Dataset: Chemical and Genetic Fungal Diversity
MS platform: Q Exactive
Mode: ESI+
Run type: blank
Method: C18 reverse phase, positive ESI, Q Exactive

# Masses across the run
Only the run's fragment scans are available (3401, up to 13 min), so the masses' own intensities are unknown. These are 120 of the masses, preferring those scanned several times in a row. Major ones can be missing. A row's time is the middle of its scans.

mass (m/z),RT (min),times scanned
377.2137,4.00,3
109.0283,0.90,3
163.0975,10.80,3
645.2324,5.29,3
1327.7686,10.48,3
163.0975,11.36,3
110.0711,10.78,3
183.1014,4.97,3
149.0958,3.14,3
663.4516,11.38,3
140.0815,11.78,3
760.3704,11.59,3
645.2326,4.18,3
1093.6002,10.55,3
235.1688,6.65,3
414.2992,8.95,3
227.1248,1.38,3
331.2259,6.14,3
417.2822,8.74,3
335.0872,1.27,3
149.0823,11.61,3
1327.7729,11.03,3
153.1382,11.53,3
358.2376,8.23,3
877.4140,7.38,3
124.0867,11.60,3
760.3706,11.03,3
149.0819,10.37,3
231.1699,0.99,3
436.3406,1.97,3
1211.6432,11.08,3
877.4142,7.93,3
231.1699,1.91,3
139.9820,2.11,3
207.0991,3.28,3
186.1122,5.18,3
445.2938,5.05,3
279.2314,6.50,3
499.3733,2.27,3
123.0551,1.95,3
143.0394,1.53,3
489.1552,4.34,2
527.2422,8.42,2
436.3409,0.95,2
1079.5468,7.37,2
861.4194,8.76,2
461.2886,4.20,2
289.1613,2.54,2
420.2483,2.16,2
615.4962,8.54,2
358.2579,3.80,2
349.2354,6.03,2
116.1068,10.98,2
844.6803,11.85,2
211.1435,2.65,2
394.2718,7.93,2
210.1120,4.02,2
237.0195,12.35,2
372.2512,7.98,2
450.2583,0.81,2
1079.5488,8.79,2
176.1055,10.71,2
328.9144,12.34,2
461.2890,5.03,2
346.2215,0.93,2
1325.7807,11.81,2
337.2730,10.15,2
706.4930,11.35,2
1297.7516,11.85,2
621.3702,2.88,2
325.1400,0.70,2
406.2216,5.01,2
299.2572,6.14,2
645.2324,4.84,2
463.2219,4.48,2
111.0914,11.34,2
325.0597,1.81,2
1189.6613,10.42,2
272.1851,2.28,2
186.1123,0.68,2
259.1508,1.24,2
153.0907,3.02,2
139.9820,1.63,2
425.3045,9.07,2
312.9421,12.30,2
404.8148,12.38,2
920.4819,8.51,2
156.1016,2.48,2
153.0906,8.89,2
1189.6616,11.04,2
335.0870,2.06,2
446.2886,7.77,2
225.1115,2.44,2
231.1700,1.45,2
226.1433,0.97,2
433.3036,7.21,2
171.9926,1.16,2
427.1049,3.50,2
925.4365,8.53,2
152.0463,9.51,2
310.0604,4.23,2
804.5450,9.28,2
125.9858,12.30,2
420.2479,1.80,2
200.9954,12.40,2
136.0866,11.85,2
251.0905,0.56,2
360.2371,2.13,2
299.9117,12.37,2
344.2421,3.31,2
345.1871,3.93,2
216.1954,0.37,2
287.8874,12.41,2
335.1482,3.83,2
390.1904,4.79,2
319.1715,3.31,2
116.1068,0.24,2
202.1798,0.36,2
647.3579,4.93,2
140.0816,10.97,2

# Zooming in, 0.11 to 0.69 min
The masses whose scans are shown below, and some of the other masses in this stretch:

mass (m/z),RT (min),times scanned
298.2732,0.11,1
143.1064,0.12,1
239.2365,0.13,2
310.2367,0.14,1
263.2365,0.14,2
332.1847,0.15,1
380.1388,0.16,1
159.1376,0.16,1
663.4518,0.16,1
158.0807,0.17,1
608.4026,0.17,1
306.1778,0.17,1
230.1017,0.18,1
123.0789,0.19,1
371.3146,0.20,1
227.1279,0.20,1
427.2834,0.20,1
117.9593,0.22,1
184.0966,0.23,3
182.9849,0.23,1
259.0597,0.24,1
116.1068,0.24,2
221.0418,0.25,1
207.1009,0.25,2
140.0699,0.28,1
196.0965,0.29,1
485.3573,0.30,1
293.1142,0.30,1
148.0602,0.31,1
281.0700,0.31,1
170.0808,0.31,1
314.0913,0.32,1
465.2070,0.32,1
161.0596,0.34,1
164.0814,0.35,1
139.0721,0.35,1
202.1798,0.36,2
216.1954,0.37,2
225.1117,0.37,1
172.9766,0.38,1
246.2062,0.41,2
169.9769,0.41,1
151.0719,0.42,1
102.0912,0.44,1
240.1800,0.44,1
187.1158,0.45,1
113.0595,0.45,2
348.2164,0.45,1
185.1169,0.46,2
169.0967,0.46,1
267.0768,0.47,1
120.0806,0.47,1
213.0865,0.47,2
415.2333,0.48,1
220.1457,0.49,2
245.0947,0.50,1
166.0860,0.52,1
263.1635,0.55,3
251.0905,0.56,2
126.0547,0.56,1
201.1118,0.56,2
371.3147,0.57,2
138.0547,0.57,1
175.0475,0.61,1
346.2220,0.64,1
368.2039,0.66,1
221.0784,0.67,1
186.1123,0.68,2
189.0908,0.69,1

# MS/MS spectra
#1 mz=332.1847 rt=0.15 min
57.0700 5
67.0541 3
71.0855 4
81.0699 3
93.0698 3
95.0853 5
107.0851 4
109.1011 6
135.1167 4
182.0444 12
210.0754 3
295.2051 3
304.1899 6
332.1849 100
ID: The ion is C19H26NO4+.
Assigned peaks:
- 57.0700 C4H9+
- 67.0541 C5H7+
- 71.0855 C5H11+
- 81.0699 C6H9+
- 93.0698 C7H9+
- 95.0853 C7H11+
- 107.0851 C8H11+
- 109.1011 C8H13+
- 135.1167 C10H15+ loss of C9H11NO4
- 182.0444 C8H8NO4+ loss of C11H18
- 210.0754 C10H12NO4+ loss of C9H14
- 304.1899 C18H26NO3+ loss of CO
- 332.1849 C19H26NO4+ (precursor)

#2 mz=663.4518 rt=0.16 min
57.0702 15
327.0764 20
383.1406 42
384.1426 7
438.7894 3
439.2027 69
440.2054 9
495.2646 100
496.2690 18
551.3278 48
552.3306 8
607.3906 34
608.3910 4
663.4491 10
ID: Tris(2,4-di-tert-butylphenyl)phosphate, C42H63O4P, [M+H]+, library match (level 2). SMILES CC(C)(C)c1ccc(OP(=O)(Oc2ccc(C(C)(C)C)cc2C(C)(C)C)Oc2ccc(C(C)(C)C)cc2C(C)(C)C)c(C(C)(C)C)c1.
Assigned peaks:
- 327.0764 C18H16O4P+
- 383.1406 C22H24O4P+
- 439.2027 C26H32O4P+
- 495.2646 C30H40O4P+ loss of C12H24
- 551.3278 C34H48O4P+ loss of C8H16
- 607.3906 C38H56O4P+ loss of C4H8
- 663.4491 C42H64O4P+ (precursor)

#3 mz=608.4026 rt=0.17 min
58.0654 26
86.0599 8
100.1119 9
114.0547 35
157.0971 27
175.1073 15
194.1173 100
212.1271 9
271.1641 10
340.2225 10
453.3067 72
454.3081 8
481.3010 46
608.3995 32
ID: Likely formula C31H53N5O7 ([M+H]+, ion C31H54N5O7+). Class: Peptidomimetics.
Assigned peaks:
- 58.0654 C3H8N+
- 86.0599 C4H8NO+
- 100.1119 C6H14N+
- 114.0547 C5H8NO2+
- 157.0971 C7H13N2O2+
- 175.1073 C7H15N2O3+
- 194.1173 C11H16NO2+
- 212.1271 C11H18NO3+
- 271.1641 C13H23N2O4+
- 340.2225 C17H30N3O4+
- 453.3067 C23H41N4O5+ loss of C8H13NO2
- 481.3010 C24H41N4O6+ loss of C7H13NO
- 608.3995 C31H54N5O7+ (precursor)
Chance of each structure for C31H53N5O7 [M+H]+:
- 0.07 CCC(C)C1NC(=O)C2CCCN2C(=O)C(C(C)CC)OC(=O)CCNC(=O)C(C)N(C)C(=O)C(C(C)CC)N(C)C1=O
- 0.06 CCC(C)C1N=C(O)C2CCCN2C(=O)C(CC(C)C)OC(=O)CCN=C(O)C(C)N(C)C(=O)C(C(C)CC)N(C)C1=O
- 0.87 none of these

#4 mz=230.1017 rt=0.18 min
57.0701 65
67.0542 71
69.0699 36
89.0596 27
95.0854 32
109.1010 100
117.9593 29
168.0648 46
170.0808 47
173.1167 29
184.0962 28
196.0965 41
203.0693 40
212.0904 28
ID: The ion is C10H16NO5+.
Assigned peaks:
- 57.0701 C4H9+ loss of C6H7NO5
- 67.0542 C5H7+ loss of C5H9NO5
- 69.0699 C5H9+ loss of C5H7NO5
- 89.0596 C4H9O2+ loss of C6H7NO3
- 95.0854 C7H11+ loss of C3H5NO5
- 109.1010 C8H13+ loss of C2H3NO5
- 168.0648 C8H10NO3+ loss of C2H6O2
- 170.0808 C8H12NO3+ loss of C2H4O2
- 184.0962 C9H14NO3+ loss of CH2O2
- 212.0904 C10H14NO4+ loss of H2O

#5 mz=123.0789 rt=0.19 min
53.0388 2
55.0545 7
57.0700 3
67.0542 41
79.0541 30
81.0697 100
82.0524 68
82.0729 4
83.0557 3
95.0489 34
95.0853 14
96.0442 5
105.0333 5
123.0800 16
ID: The ion is C8H11O+.
Assigned peaks:
- 55.0545 C4H7+ loss of C4H4O
- 67.0542 C5H7+ loss of C3H4O
- 79.0541 C6H7+ loss of C2H4O
- 81.0697 C6H9+ loss of C2H2O
- 95.0489 C6H7O+ loss of C2H4
- 95.0853 C7H11+ loss of CO
- 123.0800 C8H11O+ (precursor)

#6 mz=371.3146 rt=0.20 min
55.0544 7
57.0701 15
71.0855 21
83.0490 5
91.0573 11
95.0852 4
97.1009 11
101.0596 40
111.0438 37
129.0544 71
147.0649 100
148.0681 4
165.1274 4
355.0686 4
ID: C22H42O4, [M+H]+: Di(2-ethylhexyl) adipate or an isomer (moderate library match). CCCCC(CC)COC(=O)CCCCC(=O)OCC(CC)CCCC. Compound class: Fatty Acyls.
Assigned peaks:
- 55.0544 C4H7+
- 57.0701 C4H9+
- 71.0855 C5H11+
- 101.0596 C5H9O2+
- 111.0438 C6H7O2+
- 129.0544 C6H9O3+
- 147.0649 C6H11O4+

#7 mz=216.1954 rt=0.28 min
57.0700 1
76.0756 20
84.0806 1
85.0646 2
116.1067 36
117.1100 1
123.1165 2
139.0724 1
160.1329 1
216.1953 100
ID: The ion is C12H26NO2+.
Assigned peaks:
- 76.0756 C3H10NO+ loss of C9H16O
- 85.0646 C5H9O+ loss of C7H17NO
- 116.1067 C6H14NO+ loss of C6H12O
- 123.1165 C9H15+
- 216.1953 C12H26NO2+ (precursor)

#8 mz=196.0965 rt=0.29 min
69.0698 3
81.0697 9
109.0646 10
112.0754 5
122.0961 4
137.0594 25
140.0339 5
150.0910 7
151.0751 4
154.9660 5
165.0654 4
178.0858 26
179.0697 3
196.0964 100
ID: The ion is C10H14NO3+.
Assigned peaks:
- 69.0698 C5H9+ loss of C5H5NO3
- 81.0697 C6H9+ loss of C4H5NO3
- 109.0646 C7H9O+ loss of C3H5NO2
- 112.0754 C6H10NO+ loss of C4H4O2
- 122.0961 C8H12N+ loss of C2H2O3
- 137.0594 C8H9O2+ loss of C2H5NO
- 140.0339 C6H6NO3+ loss of C4H8
- 150.0910 C9H12NO+ loss of CH2O2
- 151.0751 C9H11O2+ loss of CH3NO
- 178.0858 C10H12NO2+ loss of H2O
- 179.0697 C10H11O3+ loss of NH3
- 196.0964 C10H14NO3+ (precursor)

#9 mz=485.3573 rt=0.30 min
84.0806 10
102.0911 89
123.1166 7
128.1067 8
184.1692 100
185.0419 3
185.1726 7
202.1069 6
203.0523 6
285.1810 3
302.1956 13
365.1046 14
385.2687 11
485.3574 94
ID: Likely formula C26H48N2O6 ([M+H]+, ion C26H49N2O6+). Class: Piperidines.
Assigned peaks:
- 84.0806 C5H10N+
- 102.0911 C5H12NO+
- 123.1166 C9H15+
- 128.1067 C7H14NO+
- 184.1692 C11H22NO+
- 202.1069 C9H16NO4+
- 302.1956 C15H28NO5+ loss of C11H21NO
- 385.2687 C20H37N2O5+ loss of C6H12O
- 485.3574 C26H49N2O6+ (precursor)
Chance of each structure for C26H48N2O6 [M+H]+:
- 0.49 CC1(C)CC(OC(=O)CCC(=O)OC2CC(C)(C)N(CCO)C(C)(C)C2)CC(C)(C)N1CCO
- 0.05 CCON1C(C)(C)CC(OC(=O)CCC(=O)OC2CC(C)(C)N(OCC)C(C)(C)C2)CC1(C)C
- 0.46 none of these

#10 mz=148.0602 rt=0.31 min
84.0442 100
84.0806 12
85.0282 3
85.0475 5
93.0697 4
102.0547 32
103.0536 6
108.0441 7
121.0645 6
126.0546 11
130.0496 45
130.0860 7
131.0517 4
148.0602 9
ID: [M+H]+ of C5H9NO4: glutamic acid, NC(CCC(=O)O)C(=O)O. Class: Carboxylic acids and derivatives.
Assigned peaks:
- 84.0442 C4H6NO+ loss of CH2O2 + H2O
- 102.0547 C4H8NO2+ loss of CH2O2
- 130.0496 C5H8NO3+ loss of H2O
- 148.0602 C5H10NO4+ (precursor)
Chance of each structure for C5H9NO4 [M+H]+:
- 0.95 glutamic acid, NC(CCC(=O)O)C(=O)O
- 0.05 none of these

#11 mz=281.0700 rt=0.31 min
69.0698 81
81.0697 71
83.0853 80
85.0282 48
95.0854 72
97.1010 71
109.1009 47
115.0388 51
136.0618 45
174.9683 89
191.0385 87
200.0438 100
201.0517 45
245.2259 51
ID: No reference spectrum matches. No confident formula. Fragments with one fitting formula: 115.0388 C5H7O3+, 109.1009 C8H13+, 97.1010 C7H13+, 95.0854 C7H11+, 85.0282 C4H5O2+, 83.0853 C6H11+, 81.0697 C6H9+, 69.0698 C5H9+.

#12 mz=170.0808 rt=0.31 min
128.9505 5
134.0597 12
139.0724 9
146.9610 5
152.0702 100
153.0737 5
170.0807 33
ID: Likely formula C8H11NO3 ([M+H]+, ion C8H12NO3+).
Assigned peaks:
- 134.0597 C8H8NO+ loss of 2 H2O
- 152.0702 C8H10NO2+ loss of H2O
- 170.0807 C8H12NO3+ (precursor)
Chance of each structure for C8H11NO3 [M+H]+:
- 0.18 Norepinephrine, NCC(O)c1ccc(O)c(O)c1
- 0.09 pyridoxine, Cc1ncc(CO)c(CO)c1O
- 0.73 none of these

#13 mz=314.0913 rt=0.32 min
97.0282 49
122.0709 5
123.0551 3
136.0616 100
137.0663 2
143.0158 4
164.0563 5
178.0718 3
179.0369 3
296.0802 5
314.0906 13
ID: Putatively 5'-Deoxy-5'-(methylsulfinyl)adenosine (C11H15N5O4S, [M+H]+): CS(=O)CC1OC(n2cnc3c(N)ncnc32)C(O)C1O.
Assigned peaks:
- 97.0282 C5H5O2+
- 136.0616 C5H6N5+ protonated adenine
- 143.0158 C6H7O2S+ loss of C5H9N5O2
- 164.0563 C6H6N5O+ loss of C5H10O3S
- 178.0718 C7H8N5O+ loss of C4H8O3S
- 314.0906 C11H16N5O4S+ (precursor)

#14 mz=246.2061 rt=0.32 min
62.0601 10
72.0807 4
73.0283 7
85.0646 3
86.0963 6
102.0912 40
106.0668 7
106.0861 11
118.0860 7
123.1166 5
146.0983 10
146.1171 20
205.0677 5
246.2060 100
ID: The ion is C13H28NO3+.
Assigned peaks:
- 62.0601 C2H8NO+ loss of C11H20O2
- 72.0807 C4H10N+ loss of C9H18O3
- 73.0283 C3H5O2+ loss of C10H23NO
- 85.0646 C5H9O+ loss of C8H19NO2
- 86.0963 C5H12N+ loss of C8H16O3
- 102.0912 C5H12NO+ loss of C8H16O2
- 106.0861 C4H12NO2+ loss of C9H16O
- 118.0860 C5H12NO2+ loss of C8H16O
- 123.1166 C9H15+
- 146.1171 C7H16NO2+ loss of C6H12O
- 246.2060 C13H28NO3+ (precursor)

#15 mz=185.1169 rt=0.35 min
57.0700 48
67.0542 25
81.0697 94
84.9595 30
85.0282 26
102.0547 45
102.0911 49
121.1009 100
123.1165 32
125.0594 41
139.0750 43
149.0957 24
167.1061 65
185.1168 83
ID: Likely formula C10H16O3 ([M+H]+, ion C10H17O3+).
Assigned peaks:
- 57.0700 C4H9+ loss of C6H8O3
- 67.0542 C5H7+ loss of C5H10O3
- 81.0697 C6H9+ loss of C4H8O3
- 85.0282 C4H5O2+ loss of C6H12O
- 121.1009 C9H13+ loss of CH2O2 + H2O
- 123.1165 C9H15+ loss of CH2O3
- 125.0594 C7H9O2+ loss of C3H8O
- 139.0750 C8H11O2+ loss of C2H6O
- 149.0957 C10H13O+ loss of 2 H2O
- 167.1061 C10H15O2+ loss of H2O
- 185.1168 C10H17O3+ (precursor)

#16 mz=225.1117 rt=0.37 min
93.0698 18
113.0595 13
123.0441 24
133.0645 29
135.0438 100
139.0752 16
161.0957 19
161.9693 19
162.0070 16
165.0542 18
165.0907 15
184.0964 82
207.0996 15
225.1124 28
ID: Likely formula C12H16O4 ([M+H]+, ion C12H17O4+).
Assigned peaks:
- 93.0698 C7H9+ loss of C5H8O4
- 113.0595 C6H9O2+ loss of C6H8O2
- 123.0441 C7H7O2+ loss of C5H10O2
- 133.0645 C9H9O+ loss of C3H8O3
- 135.0438 C8H7O2+ loss of C4H10O2
- 139.0752 C8H11O2+ loss of C4H6O2
- 161.0957 C11H13O+ loss of CH2O2 + H2O
- 165.0542 C9H9O3+ loss of C3H8O
- 165.0907 C10H13O2+ loss of C2H4O2
- 225.1124 C12H17O4+ (precursor)
Chance of each structure for C12H16O4 [M+H]+:
- 0.06 1-(1,3-Dihydro-4-hydroxy-1-isobenzofuran, CC(O)C(O)CC1OCc2c(O)cccc21
- 0.05 Vaccinol L, CC(O)C(O)CCc1cccc(O)c1C=O
- 0.89 none of these

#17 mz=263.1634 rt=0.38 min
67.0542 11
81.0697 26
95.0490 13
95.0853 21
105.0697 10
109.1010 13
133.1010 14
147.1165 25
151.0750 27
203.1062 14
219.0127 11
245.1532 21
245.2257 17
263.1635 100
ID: The ion is C16H23O3+.
Assigned peaks:
- 67.0542 C5H7+ loss of C11H16O3
- 81.0697 C6H9+ loss of C10H14O3
- 95.0490 C6H7O+ loss of C10H16O2
- 95.0853 C7H11+ loss of C9H12O3
- 105.0697 C8H9+ loss of C8H14O3
- 109.1010 C8H13+ loss of C8H10O3
- 133.1010 C10H13+ loss of C6H10O3
- 147.1165 C11H15+ loss of C5H8O3
- 151.0750 C9H11O2+ loss of C7H12O
- 203.1062 C13H15O2+ loss of C3H8O
- 245.1532 C16H21O2+ loss of H2O
- 263.1635 C16H23O3+ (precursor)
Chance of each structure for C16H24O4 [M+H-H2O]+:
- 0.28 CC1CCCC=CC2CC(O)CC2C(O)C=CC(=O)O1
- 0.72 none of these

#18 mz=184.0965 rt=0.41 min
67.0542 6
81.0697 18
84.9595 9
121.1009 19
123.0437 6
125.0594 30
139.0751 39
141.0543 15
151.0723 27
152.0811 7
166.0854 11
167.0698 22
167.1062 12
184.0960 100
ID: The ion is C9H14NO3+.
Assigned peaks:
- 67.0542 C5H7+ loss of C4H7NO3
- 81.0697 C6H9+ loss of C3H5NO3
- 123.0437 C7H7O2+ loss of C2H7NO
- 125.0594 C7H9O2+ loss of C2H5NO
- 139.0751 C8H11O2+ loss of CH3NO
- 141.0543 C7H9O3+ loss of C2H5N
- 166.0854 C9H12NO2+ loss of H2O
- 167.0698 C9H11O3+ loss of NH3
- 184.0960 C9H14NO3+ (precursor)

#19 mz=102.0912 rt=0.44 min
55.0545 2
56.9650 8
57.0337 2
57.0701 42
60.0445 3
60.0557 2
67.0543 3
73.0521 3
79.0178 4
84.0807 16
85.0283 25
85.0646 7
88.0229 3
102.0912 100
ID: The ion is C5H12NO+. May be an in-source fragment.
Assigned peaks:
- 55.0545 C4H7+ loss of CH5NO
- 57.0337 C3H5O+ loss of C2H7N
- 57.0701 C4H9+ loss of CH3NO
- 60.0445 C2H6NO+ loss of C3H6
- 67.0543 C5H7+ loss of H2O + NH3
- 84.0807 C5H10N+ loss of H2O
- 85.0646 C5H9O+ loss of NH3
- 102.0912 C5H12NO+ (precursor)

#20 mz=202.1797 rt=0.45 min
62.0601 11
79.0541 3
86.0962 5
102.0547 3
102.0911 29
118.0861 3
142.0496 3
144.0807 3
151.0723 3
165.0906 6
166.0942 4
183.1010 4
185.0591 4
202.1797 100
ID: The ion is C11H24NO2+.
Assigned peaks:
- 62.0601 C2H8NO+ loss of C9H16O
- 79.0541 C6H7+
- 86.0962 C5H12N+ loss of C6H12O2
- 102.0547 C4H8NO2+ loss of C7H16
- 102.0911 C5H12NO+ loss of C6H12O
- 118.0861 C5H12NO2+ loss of C6H12
- 202.1797 C11H24NO2+ (precursor)
Chance of each structure for C11H23NO2 [M+H]+:
- 0.20 4-Hydroxy-1-(2-hydroxyethyl)-2,2,6,6-tetramethylpiperidine, CC1(C)CC(O)CC(C)(C)N1CCO
- 0.80 none of these

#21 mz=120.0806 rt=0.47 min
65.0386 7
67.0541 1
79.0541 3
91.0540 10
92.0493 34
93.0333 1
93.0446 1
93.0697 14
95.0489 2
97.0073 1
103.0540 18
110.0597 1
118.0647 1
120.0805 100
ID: The ion is C8H10N+.
Assigned peaks:
- 65.0386 C5H5+ loss of C3H5N
- 79.0541 C6H7+ loss of C2H3N
- 91.0540 C7H7+ loss of CH3N
- 92.0493 C6H6N+ loss of C2H4
- 93.0697 C7H9+ loss of HCN
- 103.0540 C8H7+ loss of NH3
- 120.0805 C8H10N+ (precursor)

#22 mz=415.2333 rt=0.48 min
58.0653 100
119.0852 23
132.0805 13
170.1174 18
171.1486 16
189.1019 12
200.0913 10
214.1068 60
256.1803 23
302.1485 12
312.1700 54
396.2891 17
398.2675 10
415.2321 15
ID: Tentoxin, CC(C)CC1NC(=O)C(C)N(C)C(=O)CNC(=O)C(=Cc2ccccc2)N(C)C1=O or a close isomer (C22H30N4O4, [M+H]+). Class: Carboxylic acids and derivatives.
Assigned peaks:
- 58.0653 C3H8N+
- 119.0852 C9H11+
- 132.0805 C9H10N+
- 170.1174 C9H16NO2+
- 171.1486 C9H19N2O+
- 189.1019 C11H13N2O+
- 200.0913 C9H14NO4+
- 214.1068 C10H16NO4+
- 256.1803 C16H22N3+ loss of C6H9NO4
- 302.1485 C16H20N3O3+ loss of C6H11NO
- 312.1700 C18H22N3O2+ loss of C4H9NO2
- 415.2321 C22H31N4O4+ (precursor)
Chance of each structure for C22H30N4O4 [M+H]+:
- 0.36 Tentoxin, CC(C)CC1NC(=O)C(C)N(C)C(=O)CNC(=O)C(=Cc2ccccc2)N(C)C1=O
- 0.04 CC(C)CC1NC(=O)C(=Cc2ccccc2)N(C)C(=O)CNC(=O)C(C)N(C)C1=O
- 0.03 CC(C)CC1NC(=O)CNC(=O)C(=Cc2ccccc2)N(C)C(=O)C(C)N(C)C1=O
- 0.57 none of these

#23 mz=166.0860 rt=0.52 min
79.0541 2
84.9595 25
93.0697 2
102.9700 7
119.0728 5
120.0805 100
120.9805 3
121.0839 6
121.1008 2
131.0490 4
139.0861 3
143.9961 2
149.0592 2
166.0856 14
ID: The ion is C9H12NO2+.
Assigned peaks:
- 120.0805 C8H10N+ loss of CH2O2
- 166.0856 C9H12NO2+ (precursor)

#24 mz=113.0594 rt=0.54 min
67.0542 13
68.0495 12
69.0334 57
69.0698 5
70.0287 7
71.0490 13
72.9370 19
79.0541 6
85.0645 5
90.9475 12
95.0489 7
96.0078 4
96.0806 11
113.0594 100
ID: The ion is C6H9O2+. May be an in-source fragment.
Assigned peaks:
- 67.0542 C5H7+ loss of CH2O2
- 69.0334 C4H5O+ loss of C2H4O
- 69.0698 C5H9+ loss of CO2
- 71.0490 C4H7O+ loss of C2H2O
- 85.0645 C5H9O+ loss of CO
- 95.0489 C6H7O+ loss of H2O
- 113.0594 C6H9O2+ (precursor)

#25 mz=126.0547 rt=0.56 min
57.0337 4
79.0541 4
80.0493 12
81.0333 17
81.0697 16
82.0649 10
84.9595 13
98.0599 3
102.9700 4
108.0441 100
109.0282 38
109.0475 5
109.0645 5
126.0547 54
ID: Likely formula C6H7NO2 ([M+H]+, ion C6H8NO2+). Class: Phenols.
Assigned peaks:
- 80.0493 C5H6N+ loss of CH2O2
- 81.0333 C5H5O+ loss of CH3NO
- 82.0649 C5H8N+ loss of CO2
- 108.0441 C6H6NO+ loss of H2O
- 109.0282 C6H5O2+ loss of NH3
- 126.0547 C6H8NO2+ (precursor)
Chance of each structure for C6H7NO2 [M+H]+:
- 0.14 4-aminobenzene-1,3-diol, Nc1ccc(O)cc1O
- 0.12 4-Aminocatechol, Nc1ccc(O)c(O)c1
- 0.07 3-aminobenzene-1,2-diol, Nc1cccc(O)c1O
- 0.05 2-aminobenzene-1,3-diol, Nc1c(O)cccc1O
- 0.04 aminohydroquinone, Nc1cc(O)ccc1O
- 0.58 none of these

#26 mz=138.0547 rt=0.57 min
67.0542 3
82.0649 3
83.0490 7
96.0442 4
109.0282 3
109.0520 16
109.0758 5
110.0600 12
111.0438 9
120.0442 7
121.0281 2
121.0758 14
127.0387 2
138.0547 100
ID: The ion is C7H8NO2+.
Assigned peaks:
- 67.0542 C5H7+ loss of C2HNO2
- 82.0649 C5H8N+ loss of C2O2
- 83.0490 C5H7O+ loss of C2HNO
- 96.0442 C5H6NO+ loss of C2H2O
- 109.0282 C6H5O2+ loss of CH3N
- 109.0520 C6H7NO+•
- 110.0600 C6H8NO+ loss of CO
- 111.0438 C6H7O2+ loss of HCN
- 120.0442 C7H6NO+ loss of H2O
- 121.0281 C7H5O2+ loss of NH3
- 138.0547 C7H8NO2+ (precursor)

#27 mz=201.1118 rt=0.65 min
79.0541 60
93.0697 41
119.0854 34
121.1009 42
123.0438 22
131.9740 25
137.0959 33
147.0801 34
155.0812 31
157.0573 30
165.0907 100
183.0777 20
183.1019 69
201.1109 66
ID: The ion is C10H17O4+.
Assigned peaks:
- 79.0541 C6H7+ loss of C4H10O4
- 93.0697 C7H9+ loss of C3H8O4
- 119.0854 C9H11+
- 121.1009 C9H13+ loss of CH4O4
- 123.0438 C7H7O2+
- 137.0959 C9H13O+ loss of CH2O2 + H2O
- 147.0801 C10H11O+ loss of 3 H2O
- 165.0907 C10H13O2+ loss of 2 H2O
- 183.1019 C10H15O3+ loss of H2O
- 201.1109 C10H17O4+ (precursor)

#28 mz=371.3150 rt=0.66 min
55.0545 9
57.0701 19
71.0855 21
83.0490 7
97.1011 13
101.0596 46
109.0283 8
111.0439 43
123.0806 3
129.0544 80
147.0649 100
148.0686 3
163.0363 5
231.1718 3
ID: [M+H]+ of C22H42O4. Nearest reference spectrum Di(2-ethylhexyl) adipate, C(C)CCC(CC)COC(=O)CCCCC(=O)OCC(CC)CCCC; the fit is partial, so an isomer is as likely. Class: Lipids and lipid-like molecules / Fatty Acyls.
Assigned peaks:
- 55.0545 C4H7+
- 57.0701 C4H9+
- 71.0855 C5H11+
- 101.0596 C5H9O2+
- 111.0439 C6H7O2+
- 129.0544 C6H9O3+
- 147.0649 C6H11O4+

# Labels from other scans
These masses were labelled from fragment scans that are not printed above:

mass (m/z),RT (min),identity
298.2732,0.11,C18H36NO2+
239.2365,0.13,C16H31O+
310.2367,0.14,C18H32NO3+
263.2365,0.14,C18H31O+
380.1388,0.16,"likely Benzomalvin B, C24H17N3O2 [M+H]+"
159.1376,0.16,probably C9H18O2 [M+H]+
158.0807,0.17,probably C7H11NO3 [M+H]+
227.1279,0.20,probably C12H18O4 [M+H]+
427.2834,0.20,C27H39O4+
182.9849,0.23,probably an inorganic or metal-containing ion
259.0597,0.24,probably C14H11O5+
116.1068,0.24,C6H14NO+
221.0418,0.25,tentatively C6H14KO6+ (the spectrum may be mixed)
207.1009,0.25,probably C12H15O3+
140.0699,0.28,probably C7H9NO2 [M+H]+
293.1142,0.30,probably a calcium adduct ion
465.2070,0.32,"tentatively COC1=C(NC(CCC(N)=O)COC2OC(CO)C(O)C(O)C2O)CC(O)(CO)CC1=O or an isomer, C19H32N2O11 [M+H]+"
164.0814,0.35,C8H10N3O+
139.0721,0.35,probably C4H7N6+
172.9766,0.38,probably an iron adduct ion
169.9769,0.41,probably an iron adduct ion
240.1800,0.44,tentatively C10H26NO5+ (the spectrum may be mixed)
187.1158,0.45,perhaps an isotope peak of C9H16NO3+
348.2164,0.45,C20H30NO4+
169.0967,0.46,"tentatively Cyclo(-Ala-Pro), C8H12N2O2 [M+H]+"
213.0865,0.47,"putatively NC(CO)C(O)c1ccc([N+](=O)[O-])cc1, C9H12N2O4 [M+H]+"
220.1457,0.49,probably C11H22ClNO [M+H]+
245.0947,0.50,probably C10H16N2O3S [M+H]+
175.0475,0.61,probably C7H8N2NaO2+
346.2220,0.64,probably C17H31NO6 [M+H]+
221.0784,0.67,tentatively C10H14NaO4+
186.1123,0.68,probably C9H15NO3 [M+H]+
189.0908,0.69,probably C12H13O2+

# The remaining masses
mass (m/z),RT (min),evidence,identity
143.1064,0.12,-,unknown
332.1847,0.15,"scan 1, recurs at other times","C19H26NO4+ (perhaps background, or a peak's tail)"
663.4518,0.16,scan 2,"putatively Tris(2,4-di-tert-butylphenyl)phosphate, C42H63O4P [M+H]+, usually a lab contaminant"
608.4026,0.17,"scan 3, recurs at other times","probably C31H53N5O7 [M+H]+ (perhaps background, or a peak's tail)"
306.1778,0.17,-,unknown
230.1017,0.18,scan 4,C10H16NO5+
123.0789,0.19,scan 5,C8H11O+
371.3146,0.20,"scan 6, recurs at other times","tentatively Di(2-ethylhexyl) adipate or an isomer, C22H42O4 [M+H]+, usually a lab contaminant (perhaps background, or a peak's tail)"
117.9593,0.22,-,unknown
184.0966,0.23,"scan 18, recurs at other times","C9H14NO3+ (perhaps background, or a peak's tail)"
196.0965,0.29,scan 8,C10H14NO3+
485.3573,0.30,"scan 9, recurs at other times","probably C26H48N2O6 [M+H]+ (perhaps background, or a peak's tail)"
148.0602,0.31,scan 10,"glutamic acid, C5H9NO4 [M+H]+"
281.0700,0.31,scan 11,unknown
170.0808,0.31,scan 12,probably C8H11NO3 [M+H]+
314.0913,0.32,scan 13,"putatively 5'-Deoxy-5'-(methylsulfinyl)adenosine, C11H15N5O4S [M+H]+"
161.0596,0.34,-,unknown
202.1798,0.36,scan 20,C11H24NO2+
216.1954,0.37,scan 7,C12H26NO2+
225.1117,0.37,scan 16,probably C12H16O4 [M+H]+
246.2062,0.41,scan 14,C13H28NO3+
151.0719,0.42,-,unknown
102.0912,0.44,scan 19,C5H12NO+
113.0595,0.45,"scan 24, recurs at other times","C6H9O2+ (perhaps background, or a peak's tail)"
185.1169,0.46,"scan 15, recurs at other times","probably C10H16O3 [M+H]+ (perhaps background, or a peak's tail)"
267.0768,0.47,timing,probably [M+Na]+ of the molecule that gives 245.0947 (C10H16N2O3S)
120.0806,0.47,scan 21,C8H10N+
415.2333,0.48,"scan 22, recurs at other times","Tentoxin or an isomer, C22H30N4O4 [M+H]+ (perhaps background, or a peak's tail)"
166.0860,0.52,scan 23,C9H12NO2+
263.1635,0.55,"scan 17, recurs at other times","C16H23O3+ (perhaps background, or a peak's tail)"
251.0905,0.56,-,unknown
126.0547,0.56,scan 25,probably C6H7NO2 [M+H]+
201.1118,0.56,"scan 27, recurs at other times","C10H17O4+ (perhaps background, or a peak's tail)"
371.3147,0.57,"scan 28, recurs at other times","tentatively Di(2-ethylhexyl) adipate or an isomer, C22H42O4 [M+H]+, usually a lab contaminant (perhaps background, or a peak's tail)"
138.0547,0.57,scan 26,C7H8NO2+
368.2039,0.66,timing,probably [M+Na]+ of the molecule that gives 346.2220 (C17H31NO6)

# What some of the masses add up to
- At 0.50 min, 2 masses probably come from one molecule, C10H16N2O3S: 245.0947 [M+H]+ and 267.0768 [M+Na]+.
- At 0.64 min, 2 masses probably come from one molecule, C17H31NO6: 346.2220 [M+H]+ and 368.2039 [M+Na]+.